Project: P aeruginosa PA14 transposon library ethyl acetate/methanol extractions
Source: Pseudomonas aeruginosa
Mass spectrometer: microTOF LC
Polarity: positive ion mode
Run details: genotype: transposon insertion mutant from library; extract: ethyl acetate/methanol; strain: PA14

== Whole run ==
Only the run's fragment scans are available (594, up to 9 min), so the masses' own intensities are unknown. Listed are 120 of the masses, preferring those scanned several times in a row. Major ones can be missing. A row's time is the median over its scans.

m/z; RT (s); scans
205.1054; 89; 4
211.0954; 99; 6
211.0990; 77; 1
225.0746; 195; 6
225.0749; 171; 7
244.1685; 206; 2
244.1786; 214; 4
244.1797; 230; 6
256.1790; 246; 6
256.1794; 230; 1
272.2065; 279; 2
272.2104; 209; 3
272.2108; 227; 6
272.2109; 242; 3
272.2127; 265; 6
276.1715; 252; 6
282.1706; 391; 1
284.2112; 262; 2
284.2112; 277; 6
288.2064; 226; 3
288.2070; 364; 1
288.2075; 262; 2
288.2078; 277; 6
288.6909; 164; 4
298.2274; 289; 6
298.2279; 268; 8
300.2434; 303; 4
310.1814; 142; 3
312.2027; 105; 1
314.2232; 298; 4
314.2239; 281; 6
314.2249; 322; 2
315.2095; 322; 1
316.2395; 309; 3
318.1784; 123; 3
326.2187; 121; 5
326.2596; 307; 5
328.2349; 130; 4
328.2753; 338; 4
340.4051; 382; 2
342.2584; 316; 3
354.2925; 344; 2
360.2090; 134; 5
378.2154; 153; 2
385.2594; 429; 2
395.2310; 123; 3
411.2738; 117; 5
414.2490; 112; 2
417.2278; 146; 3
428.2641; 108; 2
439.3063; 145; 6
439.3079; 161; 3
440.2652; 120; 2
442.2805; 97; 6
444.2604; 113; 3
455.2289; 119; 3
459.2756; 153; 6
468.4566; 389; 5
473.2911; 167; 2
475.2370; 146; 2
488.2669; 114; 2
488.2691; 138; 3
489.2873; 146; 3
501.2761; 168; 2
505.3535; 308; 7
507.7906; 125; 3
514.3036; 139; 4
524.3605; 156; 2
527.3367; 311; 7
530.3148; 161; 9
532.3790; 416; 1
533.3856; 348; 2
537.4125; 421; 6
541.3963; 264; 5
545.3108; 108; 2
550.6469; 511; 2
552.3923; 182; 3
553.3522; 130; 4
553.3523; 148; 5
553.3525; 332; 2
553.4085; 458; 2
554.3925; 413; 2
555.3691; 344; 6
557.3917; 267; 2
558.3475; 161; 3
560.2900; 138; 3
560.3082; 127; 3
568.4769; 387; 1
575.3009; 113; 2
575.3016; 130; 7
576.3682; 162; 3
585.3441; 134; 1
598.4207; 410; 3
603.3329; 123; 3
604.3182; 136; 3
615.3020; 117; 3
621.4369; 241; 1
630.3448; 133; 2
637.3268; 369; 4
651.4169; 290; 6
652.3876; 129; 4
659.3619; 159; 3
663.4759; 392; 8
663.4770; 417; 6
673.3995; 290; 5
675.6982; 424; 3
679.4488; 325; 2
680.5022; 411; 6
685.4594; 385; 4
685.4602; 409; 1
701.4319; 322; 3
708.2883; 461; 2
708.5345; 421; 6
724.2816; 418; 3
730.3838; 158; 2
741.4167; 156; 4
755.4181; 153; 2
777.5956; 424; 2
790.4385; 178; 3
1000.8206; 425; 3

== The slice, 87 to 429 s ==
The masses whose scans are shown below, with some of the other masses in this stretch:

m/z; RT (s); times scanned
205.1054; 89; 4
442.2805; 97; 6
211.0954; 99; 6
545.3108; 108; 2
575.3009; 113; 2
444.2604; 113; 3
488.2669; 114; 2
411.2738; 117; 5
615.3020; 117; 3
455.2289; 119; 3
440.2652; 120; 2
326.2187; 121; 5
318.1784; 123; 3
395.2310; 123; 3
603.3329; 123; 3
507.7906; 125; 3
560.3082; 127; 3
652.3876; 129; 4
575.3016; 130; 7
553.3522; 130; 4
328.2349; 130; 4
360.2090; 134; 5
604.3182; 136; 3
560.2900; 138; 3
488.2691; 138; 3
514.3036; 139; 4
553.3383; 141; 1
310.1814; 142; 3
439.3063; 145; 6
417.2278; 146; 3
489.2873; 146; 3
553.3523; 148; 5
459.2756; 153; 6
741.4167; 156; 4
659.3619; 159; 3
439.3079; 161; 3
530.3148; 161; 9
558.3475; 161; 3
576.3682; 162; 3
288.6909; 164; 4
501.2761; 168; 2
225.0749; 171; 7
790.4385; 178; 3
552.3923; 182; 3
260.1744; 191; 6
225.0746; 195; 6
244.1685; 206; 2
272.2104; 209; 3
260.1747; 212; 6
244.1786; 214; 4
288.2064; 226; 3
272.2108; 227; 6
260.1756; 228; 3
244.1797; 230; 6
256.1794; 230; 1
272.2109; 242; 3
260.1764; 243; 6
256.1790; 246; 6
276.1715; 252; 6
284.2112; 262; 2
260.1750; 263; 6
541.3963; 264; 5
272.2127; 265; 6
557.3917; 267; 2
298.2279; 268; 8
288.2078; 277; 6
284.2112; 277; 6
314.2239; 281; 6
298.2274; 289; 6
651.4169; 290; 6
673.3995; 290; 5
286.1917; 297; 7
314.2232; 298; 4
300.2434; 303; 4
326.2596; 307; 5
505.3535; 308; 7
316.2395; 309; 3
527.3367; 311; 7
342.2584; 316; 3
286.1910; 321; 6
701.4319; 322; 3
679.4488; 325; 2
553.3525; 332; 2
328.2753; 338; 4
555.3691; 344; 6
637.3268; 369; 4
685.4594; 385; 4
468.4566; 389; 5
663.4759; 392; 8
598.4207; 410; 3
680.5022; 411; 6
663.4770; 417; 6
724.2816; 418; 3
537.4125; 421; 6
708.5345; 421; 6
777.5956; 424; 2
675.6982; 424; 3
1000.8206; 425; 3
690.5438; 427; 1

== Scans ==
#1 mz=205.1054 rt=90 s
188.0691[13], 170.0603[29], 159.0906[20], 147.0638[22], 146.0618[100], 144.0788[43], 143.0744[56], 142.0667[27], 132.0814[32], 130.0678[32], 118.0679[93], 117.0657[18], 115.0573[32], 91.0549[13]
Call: Reads as calcium adduct ion (CaC6H19N3O2+). Confidence 0.71.

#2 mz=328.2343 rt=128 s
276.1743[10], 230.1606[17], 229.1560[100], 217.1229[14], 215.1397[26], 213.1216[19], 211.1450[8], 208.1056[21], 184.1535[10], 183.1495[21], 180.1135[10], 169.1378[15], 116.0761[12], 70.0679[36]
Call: Best ion formula, uncertain: C14H34NO7+. This spectrum alone may not be enough to confirm it. Much of the strong signal is not assigned to this ion.

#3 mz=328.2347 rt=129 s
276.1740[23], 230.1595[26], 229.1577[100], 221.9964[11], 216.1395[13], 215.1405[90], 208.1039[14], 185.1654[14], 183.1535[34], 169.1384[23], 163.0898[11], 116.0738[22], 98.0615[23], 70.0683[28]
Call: Best ion formula, uncertain: C14H34NO7+. This spectrum alone may not be enough to confirm it. Much of the strong signal is not assigned to this ion.

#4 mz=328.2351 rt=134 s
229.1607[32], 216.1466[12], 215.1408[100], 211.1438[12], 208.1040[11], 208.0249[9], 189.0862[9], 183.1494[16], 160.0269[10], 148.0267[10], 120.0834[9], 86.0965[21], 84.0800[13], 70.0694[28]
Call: Best ion formula, uncertain: C14H34NO7+. This spectrum alone may not be enough to confirm it. Much of the strong signal is not assigned to this ion.

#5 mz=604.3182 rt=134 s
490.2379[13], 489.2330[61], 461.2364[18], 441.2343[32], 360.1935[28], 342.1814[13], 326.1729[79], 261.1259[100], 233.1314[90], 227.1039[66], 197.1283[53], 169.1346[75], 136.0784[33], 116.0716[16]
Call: [M+H]+ of C29H42N6O8; a weak lead is CC(C)C(N)C(=O)N1CCCC1C(=O)NC(Cc1ccc(O)cc1)C(=O)N1CCCC1C(=O)NC(CCC(N)=O)C(=O)O or something close to it. Confidence 0.68. Likely class: Polypeptides. What was isolated is the M+1 isotope of that ion.

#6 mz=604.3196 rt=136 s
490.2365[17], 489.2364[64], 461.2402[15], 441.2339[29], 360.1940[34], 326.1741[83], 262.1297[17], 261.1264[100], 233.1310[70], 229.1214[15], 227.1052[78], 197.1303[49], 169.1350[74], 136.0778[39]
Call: [M+H]+ of C29H42N6O8; a weak lead is CC(C)C(N)C(=O)N1CCCC1C(=O)NC(Cc1ccc(O)cc1)C(=O)N1CCCC1C(=O)NC(CCC(N)=O)C(=O)O or something close to it. Confidence 0.69. Likely class: Polypeptides. What was isolated is the M+1 isotope of that ion.

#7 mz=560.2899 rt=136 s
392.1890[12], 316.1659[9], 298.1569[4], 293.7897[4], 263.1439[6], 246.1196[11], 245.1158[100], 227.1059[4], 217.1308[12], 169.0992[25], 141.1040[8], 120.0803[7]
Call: Ion C24H42N5O10+, likely [M+H]+ of C24H41N5O10; structure open. This scan alone may not settle the call. Confidence 0.76.
Annotated peaks: 120.0803: C8H10N+; 141.1040: C7H13N2O+; 169.0992: C13H13+; 227.1059: C15H15O2+; 263.1439: C19H19O+; 392.1890: C17H30NO9+
Chance of each structure for C24H41N5O10 [M+H]+: CCC(C)C(NC(=O)C(CCC(=O)O)NC(=O)C(N)C(C)O)C(=O)N1CCCC1C(=O)NC(C(=O)O)C(C)O (in silico) (0.09); CC(C)CC(NC(=O)C(CCC(=O)O)NC(=O)C(N)C(C)O)C(=O)N1CCCC1C(=O)NC(C(=O)O)C(C)O (in silico) (0.05); something else (0.86)

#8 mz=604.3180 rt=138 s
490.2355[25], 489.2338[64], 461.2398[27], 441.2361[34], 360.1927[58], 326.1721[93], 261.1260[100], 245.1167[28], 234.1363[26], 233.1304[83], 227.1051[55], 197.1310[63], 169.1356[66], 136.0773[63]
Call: Likely CC(C)C(N)C(=O)N1CCCC1C(=O)NC(Cc1ccc(O)cc1)C(=O)N1CCCC1C(=O)NC(CCC(N)=O)C(=O)O or a close isomer (C29H42N6O8, [M+H]+). Confidence 0.71. Likely class: Polypeptides. What was isolated is the M+1 isotope of that ion.

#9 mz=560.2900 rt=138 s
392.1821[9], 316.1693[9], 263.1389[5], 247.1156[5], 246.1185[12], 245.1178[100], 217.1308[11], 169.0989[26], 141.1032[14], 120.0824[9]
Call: Ion C24H42N5O10+, likely [M+H]+ of C24H41N5O10; structure open. This scan alone may not settle the call. Confidence 0.81.
Annotated peaks: 120.0824: C8H10N+; 141.1032: C7H13N2O+; 169.0989: C8H13N2O2+; 245.1178: C15H17O3+; 247.1156: C11H19O6+; 263.1389: C14H19N2O3+; 316.1693: C10H26N3O8+
Chance of each structure for C24H41N5O10 [M+H]+: CCC(C)C(NC(=O)C(CCC(=O)O)NC(=O)C(N)C(C)O)C(=O)N1CCCC1C(=O)NC(C(=O)O)C(C)O (in silico) (0.10); CC(C)CC(NC(=O)C(CCC(=O)O)NC(=O)C(N)C(C)O)C(=O)N1CCCC1C(=O)NC(C(=O)O)C(C)O (in silico) (0.06); something else (0.84)

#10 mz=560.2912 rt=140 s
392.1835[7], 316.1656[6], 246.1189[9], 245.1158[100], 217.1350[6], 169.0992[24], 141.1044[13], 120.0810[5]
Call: Ion C24H42N5O10+, likely [M+H]+ of C24H41N5O10; structure open. This scan alone may not settle the call. Confidence 0.82.
Annotated peaks: 120.0810: C8H10N+; 169.0992: C13H13+; 217.1350: C13H17N2O+
Chance of each structure for C24H41N5O10 [M+H]+: CCC(C)C(NC(=O)C(CCC(=O)O)NC(=O)C(N)C(C)O)C(=O)N1CCCC1C(=O)NC(C(=O)O)C(C)O (in silico) (0.10); CC(C)CC(NC(=O)C(CCC(=O)O)NC(=O)C(N)C(C)O)C(=O)N1CCCC1C(=O)NC(C(=O)O)C(C)O (in silico) (0.06); something else (0.84)

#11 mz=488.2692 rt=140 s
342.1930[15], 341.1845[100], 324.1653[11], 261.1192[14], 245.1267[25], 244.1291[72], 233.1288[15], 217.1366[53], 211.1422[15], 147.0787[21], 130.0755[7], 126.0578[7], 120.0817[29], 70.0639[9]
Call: Best ion formula, uncertain: C21H38N5O8+. This spectrum alone may not be enough to confirm it. Confidence 0.68.
Annotated peaks: 70.0639: C4H8N+; 120.0817: C8H10N+; 233.1288: C13H17N2O2+; 244.1291: C10H18N3O4+; 261.1192: C9H17N4O5+

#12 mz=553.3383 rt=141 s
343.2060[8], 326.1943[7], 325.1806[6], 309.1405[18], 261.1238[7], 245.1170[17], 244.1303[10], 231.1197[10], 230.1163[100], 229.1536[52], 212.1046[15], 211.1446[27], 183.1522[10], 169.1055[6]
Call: Ion C26H45N6O7+, likely [M+H]+ of C26H44N6O7; structure open. This scan alone may not settle the call. Confidence 0.85.
Annotated peaks: 211.1446: C11H19N2O2+; 229.1536: C11H21N2O3+; 230.1163: C14H16NO2+; 261.1238: C14H17N2O3+; 309.1405: C10H21N4O7+; 325.1806: C10H25N6O6+

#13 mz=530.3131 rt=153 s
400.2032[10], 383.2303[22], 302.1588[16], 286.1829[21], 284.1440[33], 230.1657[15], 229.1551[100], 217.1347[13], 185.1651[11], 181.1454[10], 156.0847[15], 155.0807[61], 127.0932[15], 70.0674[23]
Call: Best ion formula, uncertain: C30H44NO7+. This spectrum alone may not be enough to confirm it. Much of the strong signal is not assigned to this ion.

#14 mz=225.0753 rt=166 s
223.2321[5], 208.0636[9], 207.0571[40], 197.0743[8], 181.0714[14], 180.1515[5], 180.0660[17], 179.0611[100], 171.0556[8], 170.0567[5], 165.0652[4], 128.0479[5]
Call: Best ion formula, uncertain: C12H9N4O+.

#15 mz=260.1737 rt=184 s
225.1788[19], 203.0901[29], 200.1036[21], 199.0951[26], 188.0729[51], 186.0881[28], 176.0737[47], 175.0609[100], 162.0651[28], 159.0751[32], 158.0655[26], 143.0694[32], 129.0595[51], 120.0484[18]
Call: Reads as calcium adduct ion (CaC15H26N+). This scan alone may not settle the call. Confidence 0.75.

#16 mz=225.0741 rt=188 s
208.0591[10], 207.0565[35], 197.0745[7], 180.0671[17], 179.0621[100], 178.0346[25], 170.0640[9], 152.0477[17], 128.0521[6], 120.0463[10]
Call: Best ion formula, uncertain: C11H13O5+. This scan alone may not settle the call. Much of the strong signal is not assigned to this ion.

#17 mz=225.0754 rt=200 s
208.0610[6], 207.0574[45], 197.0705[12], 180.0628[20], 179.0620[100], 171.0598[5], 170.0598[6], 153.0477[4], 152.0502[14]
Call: Best ion formula, uncertain: C12H9N4O+.

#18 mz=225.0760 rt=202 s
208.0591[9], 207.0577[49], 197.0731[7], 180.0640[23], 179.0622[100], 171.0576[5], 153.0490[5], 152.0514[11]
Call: Best ion formula, uncertain: C12H9N4O+. Much of the strong signal is not assigned to this ion.

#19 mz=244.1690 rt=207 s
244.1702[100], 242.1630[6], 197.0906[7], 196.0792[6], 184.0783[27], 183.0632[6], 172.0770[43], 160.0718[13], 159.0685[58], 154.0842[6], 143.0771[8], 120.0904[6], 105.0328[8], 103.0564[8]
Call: Ion C16H22NO+, likely [M+H]+ of C16H21NO; structure open. Confidence 0.84. Likely class: Quinolines and derivatives.
Annotated peaks: 105.0328: C7H5O+; 172.0770: C11H10NO+

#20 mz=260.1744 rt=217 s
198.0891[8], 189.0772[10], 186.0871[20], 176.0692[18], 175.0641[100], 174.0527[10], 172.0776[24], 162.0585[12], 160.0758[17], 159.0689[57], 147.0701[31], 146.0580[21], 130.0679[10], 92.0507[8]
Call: Reads as calcium adduct ion (CaC15H26N+). Confidence 0.82.

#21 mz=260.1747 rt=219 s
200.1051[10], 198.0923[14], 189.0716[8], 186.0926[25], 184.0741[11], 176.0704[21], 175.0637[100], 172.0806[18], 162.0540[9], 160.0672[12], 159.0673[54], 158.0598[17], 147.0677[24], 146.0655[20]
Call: Reads as calcium adduct ion (CaC15H26N+). Confidence 0.82.

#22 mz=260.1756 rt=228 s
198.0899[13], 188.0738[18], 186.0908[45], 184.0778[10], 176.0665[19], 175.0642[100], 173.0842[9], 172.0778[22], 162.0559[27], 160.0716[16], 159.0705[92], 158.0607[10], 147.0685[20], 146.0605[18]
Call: Reads as calcium adduct ion (CaC15H26N+). Confidence 0.82.

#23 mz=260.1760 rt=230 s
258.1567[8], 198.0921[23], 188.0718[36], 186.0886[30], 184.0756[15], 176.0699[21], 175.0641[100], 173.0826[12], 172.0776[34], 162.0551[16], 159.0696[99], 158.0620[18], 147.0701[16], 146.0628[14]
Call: Reads as calcium adduct ion (CaC15H26N+). Confidence 0.82.

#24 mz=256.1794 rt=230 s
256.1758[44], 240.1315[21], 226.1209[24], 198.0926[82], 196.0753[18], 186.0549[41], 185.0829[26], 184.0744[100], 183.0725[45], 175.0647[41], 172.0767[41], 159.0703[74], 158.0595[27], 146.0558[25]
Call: Reads as calcium adduct ion (CaC12H28N2O+). This scan alone may not settle the call. Confidence 0.66.

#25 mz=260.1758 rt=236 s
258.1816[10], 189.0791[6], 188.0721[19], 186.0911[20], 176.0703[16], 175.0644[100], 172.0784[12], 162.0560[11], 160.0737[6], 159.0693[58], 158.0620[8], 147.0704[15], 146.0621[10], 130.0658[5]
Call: Reads as calcium adduct ion (CaC15H26N+). Confidence 0.82.

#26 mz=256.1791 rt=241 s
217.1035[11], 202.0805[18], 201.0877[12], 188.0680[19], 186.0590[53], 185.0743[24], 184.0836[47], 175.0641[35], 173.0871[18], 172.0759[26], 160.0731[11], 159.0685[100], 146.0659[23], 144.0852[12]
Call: Reads as calcium adduct ion (CaC12H28N2O+). This scan alone may not settle the call. Confidence 0.61.

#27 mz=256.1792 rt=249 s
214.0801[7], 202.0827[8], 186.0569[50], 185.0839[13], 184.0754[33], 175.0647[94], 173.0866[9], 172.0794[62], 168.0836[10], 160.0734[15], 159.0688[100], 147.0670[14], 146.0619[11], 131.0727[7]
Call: Reads as calcium adduct ion (CaC12H28N2O+). This scan alone may not settle the call. Confidence 0.55.

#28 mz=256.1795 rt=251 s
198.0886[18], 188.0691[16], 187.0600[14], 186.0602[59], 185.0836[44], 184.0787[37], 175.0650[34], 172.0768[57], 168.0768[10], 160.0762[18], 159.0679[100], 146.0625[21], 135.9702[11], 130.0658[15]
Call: Reads as calcium adduct ion (CaC12H28N2O+). This scan alone may not settle the call. Confidence 0.53.

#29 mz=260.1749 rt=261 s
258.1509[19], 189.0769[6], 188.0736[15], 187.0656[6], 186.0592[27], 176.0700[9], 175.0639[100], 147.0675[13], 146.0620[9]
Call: Reads as calcium adduct ion (CaC11H28N2O2+). Confidence 0.64.

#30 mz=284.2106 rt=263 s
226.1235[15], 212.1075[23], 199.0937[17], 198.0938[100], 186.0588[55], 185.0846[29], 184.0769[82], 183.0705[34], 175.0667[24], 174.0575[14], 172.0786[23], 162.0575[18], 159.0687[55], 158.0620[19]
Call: Reads as calcium adduct ion (CaC14H32N2O+). Confidence 0.91.

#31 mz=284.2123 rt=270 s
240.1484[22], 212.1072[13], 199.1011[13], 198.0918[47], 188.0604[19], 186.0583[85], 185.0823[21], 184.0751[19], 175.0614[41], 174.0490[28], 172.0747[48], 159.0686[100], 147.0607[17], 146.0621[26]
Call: Reads as calcium adduct ion (CaC14H32N2O+). This scan alone may not settle the call. Confidence 0.51.

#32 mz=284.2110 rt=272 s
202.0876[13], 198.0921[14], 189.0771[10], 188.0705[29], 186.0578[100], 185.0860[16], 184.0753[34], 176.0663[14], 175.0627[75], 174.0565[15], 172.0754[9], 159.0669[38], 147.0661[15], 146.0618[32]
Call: Reads as calcium adduct ion (CaC14H32N2O+). This scan alone may not settle the call. Confidence 0.75.

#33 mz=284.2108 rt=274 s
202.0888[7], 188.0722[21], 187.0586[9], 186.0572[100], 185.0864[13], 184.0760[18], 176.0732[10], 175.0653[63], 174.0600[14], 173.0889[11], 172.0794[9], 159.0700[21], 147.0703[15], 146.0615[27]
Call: Reads as calcium adduct ion (CaC14H32N2O+). This scan alone may not settle the call. Confidence 0.80.

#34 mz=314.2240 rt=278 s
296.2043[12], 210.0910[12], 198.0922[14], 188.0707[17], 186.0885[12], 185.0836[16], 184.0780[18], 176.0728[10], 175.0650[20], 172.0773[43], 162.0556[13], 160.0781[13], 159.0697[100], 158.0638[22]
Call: Reads as calcium adduct ion (CaC17H33NNa+). Confidence 0.66.

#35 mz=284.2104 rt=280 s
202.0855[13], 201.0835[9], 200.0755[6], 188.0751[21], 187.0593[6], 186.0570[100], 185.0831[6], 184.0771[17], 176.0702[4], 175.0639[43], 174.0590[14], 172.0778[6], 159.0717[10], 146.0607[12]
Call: Reads as calcium adduct ion (CaC14H32N2O+). This scan alone may not settle the call. Confidence 0.71.

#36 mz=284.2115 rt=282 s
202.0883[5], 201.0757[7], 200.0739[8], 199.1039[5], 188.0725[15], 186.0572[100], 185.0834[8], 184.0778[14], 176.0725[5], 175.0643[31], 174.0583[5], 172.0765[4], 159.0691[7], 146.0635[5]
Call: Reads as calcium adduct ion (CaC14H32N2O+). This scan alone may not settle the call. Confidence 0.80.

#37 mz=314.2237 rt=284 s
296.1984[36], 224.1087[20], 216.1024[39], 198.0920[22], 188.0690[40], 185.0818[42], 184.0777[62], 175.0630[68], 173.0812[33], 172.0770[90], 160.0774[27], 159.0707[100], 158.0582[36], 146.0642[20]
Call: Reads as calcium adduct ion (CaC17H33NNa+). Confidence 0.66.

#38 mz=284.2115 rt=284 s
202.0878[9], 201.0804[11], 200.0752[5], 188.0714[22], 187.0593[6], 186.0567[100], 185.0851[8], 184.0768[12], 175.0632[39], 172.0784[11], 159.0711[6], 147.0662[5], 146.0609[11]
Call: Reads as calcium adduct ion (CaC14H32N2O+). This scan alone may not settle the call. Confidence 0.77.

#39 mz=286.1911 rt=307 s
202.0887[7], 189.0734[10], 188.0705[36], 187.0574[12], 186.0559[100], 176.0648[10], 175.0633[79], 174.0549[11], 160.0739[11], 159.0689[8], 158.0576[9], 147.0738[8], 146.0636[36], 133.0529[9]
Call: Reads as calcium adduct ion (CaC17H28N+). Confidence 0.81.

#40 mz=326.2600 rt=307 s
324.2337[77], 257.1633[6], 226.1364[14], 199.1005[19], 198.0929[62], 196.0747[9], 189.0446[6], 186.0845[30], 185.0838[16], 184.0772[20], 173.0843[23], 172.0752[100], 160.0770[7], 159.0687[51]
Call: Reads as calcium adduct ion (CaC17H38N2O+). Confidence 0.68.

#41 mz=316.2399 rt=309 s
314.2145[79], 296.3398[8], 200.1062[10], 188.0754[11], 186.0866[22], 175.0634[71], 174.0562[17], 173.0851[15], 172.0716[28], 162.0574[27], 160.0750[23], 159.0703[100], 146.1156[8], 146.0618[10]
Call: Reads as calcium adduct ion (CaC15H36N2O2+). This scan alone may not settle the call. Confidence 0.62.

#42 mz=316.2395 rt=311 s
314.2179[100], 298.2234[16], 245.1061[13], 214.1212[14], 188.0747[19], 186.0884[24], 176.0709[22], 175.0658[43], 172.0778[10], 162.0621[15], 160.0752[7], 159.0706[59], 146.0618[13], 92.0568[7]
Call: Reads as calcium adduct ion (CaC15H36N2O2+). This scan alone may not settle the call. Confidence 0.62.

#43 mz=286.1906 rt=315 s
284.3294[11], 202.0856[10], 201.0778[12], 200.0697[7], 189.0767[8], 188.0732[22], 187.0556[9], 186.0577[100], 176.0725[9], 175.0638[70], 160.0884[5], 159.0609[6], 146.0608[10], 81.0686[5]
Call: Reads as calcium adduct ion (CaC15H29NNa+). Confidence 0.79.

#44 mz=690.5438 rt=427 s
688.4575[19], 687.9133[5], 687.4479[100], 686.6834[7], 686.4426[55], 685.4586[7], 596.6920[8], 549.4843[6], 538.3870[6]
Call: Best ion formula, uncertain: C38H77NO7P+. This scan alone may not settle the call.

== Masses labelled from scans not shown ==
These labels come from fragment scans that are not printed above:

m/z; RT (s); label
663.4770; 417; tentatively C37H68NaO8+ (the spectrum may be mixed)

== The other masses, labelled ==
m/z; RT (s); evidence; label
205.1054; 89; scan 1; probably a calcium adduct ion
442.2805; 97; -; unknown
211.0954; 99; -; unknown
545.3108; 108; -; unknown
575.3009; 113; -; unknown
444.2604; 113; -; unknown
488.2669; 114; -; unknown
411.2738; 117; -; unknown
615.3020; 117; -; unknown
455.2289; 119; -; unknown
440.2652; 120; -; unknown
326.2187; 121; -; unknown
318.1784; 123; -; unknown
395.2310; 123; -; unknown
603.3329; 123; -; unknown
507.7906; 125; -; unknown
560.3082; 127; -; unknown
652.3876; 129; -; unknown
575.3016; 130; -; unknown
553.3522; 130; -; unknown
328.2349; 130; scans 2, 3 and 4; tentatively C14H34NO7+ (the spectrum may be mixed)
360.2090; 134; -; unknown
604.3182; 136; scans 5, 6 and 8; perhaps an isotope peak of C29H43N6O8+
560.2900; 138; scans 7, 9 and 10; probably C24H41N5O10 [M+H]+
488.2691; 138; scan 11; tentatively C21H38N5O8+
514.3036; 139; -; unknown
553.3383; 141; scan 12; probably C26H44N6O7 [M+H]+
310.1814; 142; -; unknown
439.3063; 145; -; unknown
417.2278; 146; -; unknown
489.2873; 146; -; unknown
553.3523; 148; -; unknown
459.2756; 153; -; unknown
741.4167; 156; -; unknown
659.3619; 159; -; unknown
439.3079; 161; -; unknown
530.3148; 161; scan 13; tentatively C30H44NO7+ (the spectrum may be mixed)
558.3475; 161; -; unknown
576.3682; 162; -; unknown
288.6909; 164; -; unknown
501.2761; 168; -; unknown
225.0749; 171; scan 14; tentatively C12H9N4O+
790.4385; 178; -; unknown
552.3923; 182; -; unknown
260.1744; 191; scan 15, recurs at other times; probably a calcium adduct ion (perhaps background, or a peak's tail)
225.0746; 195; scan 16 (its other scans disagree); tentatively C11H13O5+ (the spectrum may be mixed)
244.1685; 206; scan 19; probably C16H21NO [M+H]+
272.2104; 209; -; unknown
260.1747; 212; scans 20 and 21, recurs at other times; probably a calcium adduct ion (perhaps background, or a peak's tail)
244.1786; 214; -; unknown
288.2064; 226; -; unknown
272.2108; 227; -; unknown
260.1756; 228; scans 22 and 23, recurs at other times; probably a calcium adduct ion (perhaps background, or a peak's tail)
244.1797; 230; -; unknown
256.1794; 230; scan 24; probably a calcium adduct ion
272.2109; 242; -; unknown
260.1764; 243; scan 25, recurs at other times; probably a calcium adduct ion (perhaps background, or a peak's tail)
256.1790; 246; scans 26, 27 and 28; probably a calcium adduct ion
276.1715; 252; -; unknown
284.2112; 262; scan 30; probably a calcium adduct ion
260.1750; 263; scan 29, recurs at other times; probably a calcium adduct ion (perhaps background, or a peak's tail)
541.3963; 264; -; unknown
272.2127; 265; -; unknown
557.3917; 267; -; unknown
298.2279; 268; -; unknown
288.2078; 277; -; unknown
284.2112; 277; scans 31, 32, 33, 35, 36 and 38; probably a calcium adduct ion
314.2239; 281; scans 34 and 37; probably a calcium adduct ion
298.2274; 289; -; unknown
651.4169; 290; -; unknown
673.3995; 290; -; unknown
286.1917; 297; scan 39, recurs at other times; probably a calcium adduct ion (perhaps background, or a peak's tail)
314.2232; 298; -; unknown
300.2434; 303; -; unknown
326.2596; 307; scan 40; probably a calcium adduct ion
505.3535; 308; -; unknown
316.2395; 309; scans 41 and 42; probably a calcium adduct ion
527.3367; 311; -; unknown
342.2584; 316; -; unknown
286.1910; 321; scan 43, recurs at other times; probably a calcium adduct ion (perhaps background, or a peak's tail)
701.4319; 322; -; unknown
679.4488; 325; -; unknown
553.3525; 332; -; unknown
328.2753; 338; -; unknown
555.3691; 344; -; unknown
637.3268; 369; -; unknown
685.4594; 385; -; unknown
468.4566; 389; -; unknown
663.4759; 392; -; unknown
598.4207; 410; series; probably an ethoxylated polymer, in a series 44.026 Da apart in neutral mass
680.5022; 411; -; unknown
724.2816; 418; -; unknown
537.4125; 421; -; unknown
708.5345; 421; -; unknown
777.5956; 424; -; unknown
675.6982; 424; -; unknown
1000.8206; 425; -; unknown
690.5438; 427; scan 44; tentatively C38H77NO7P+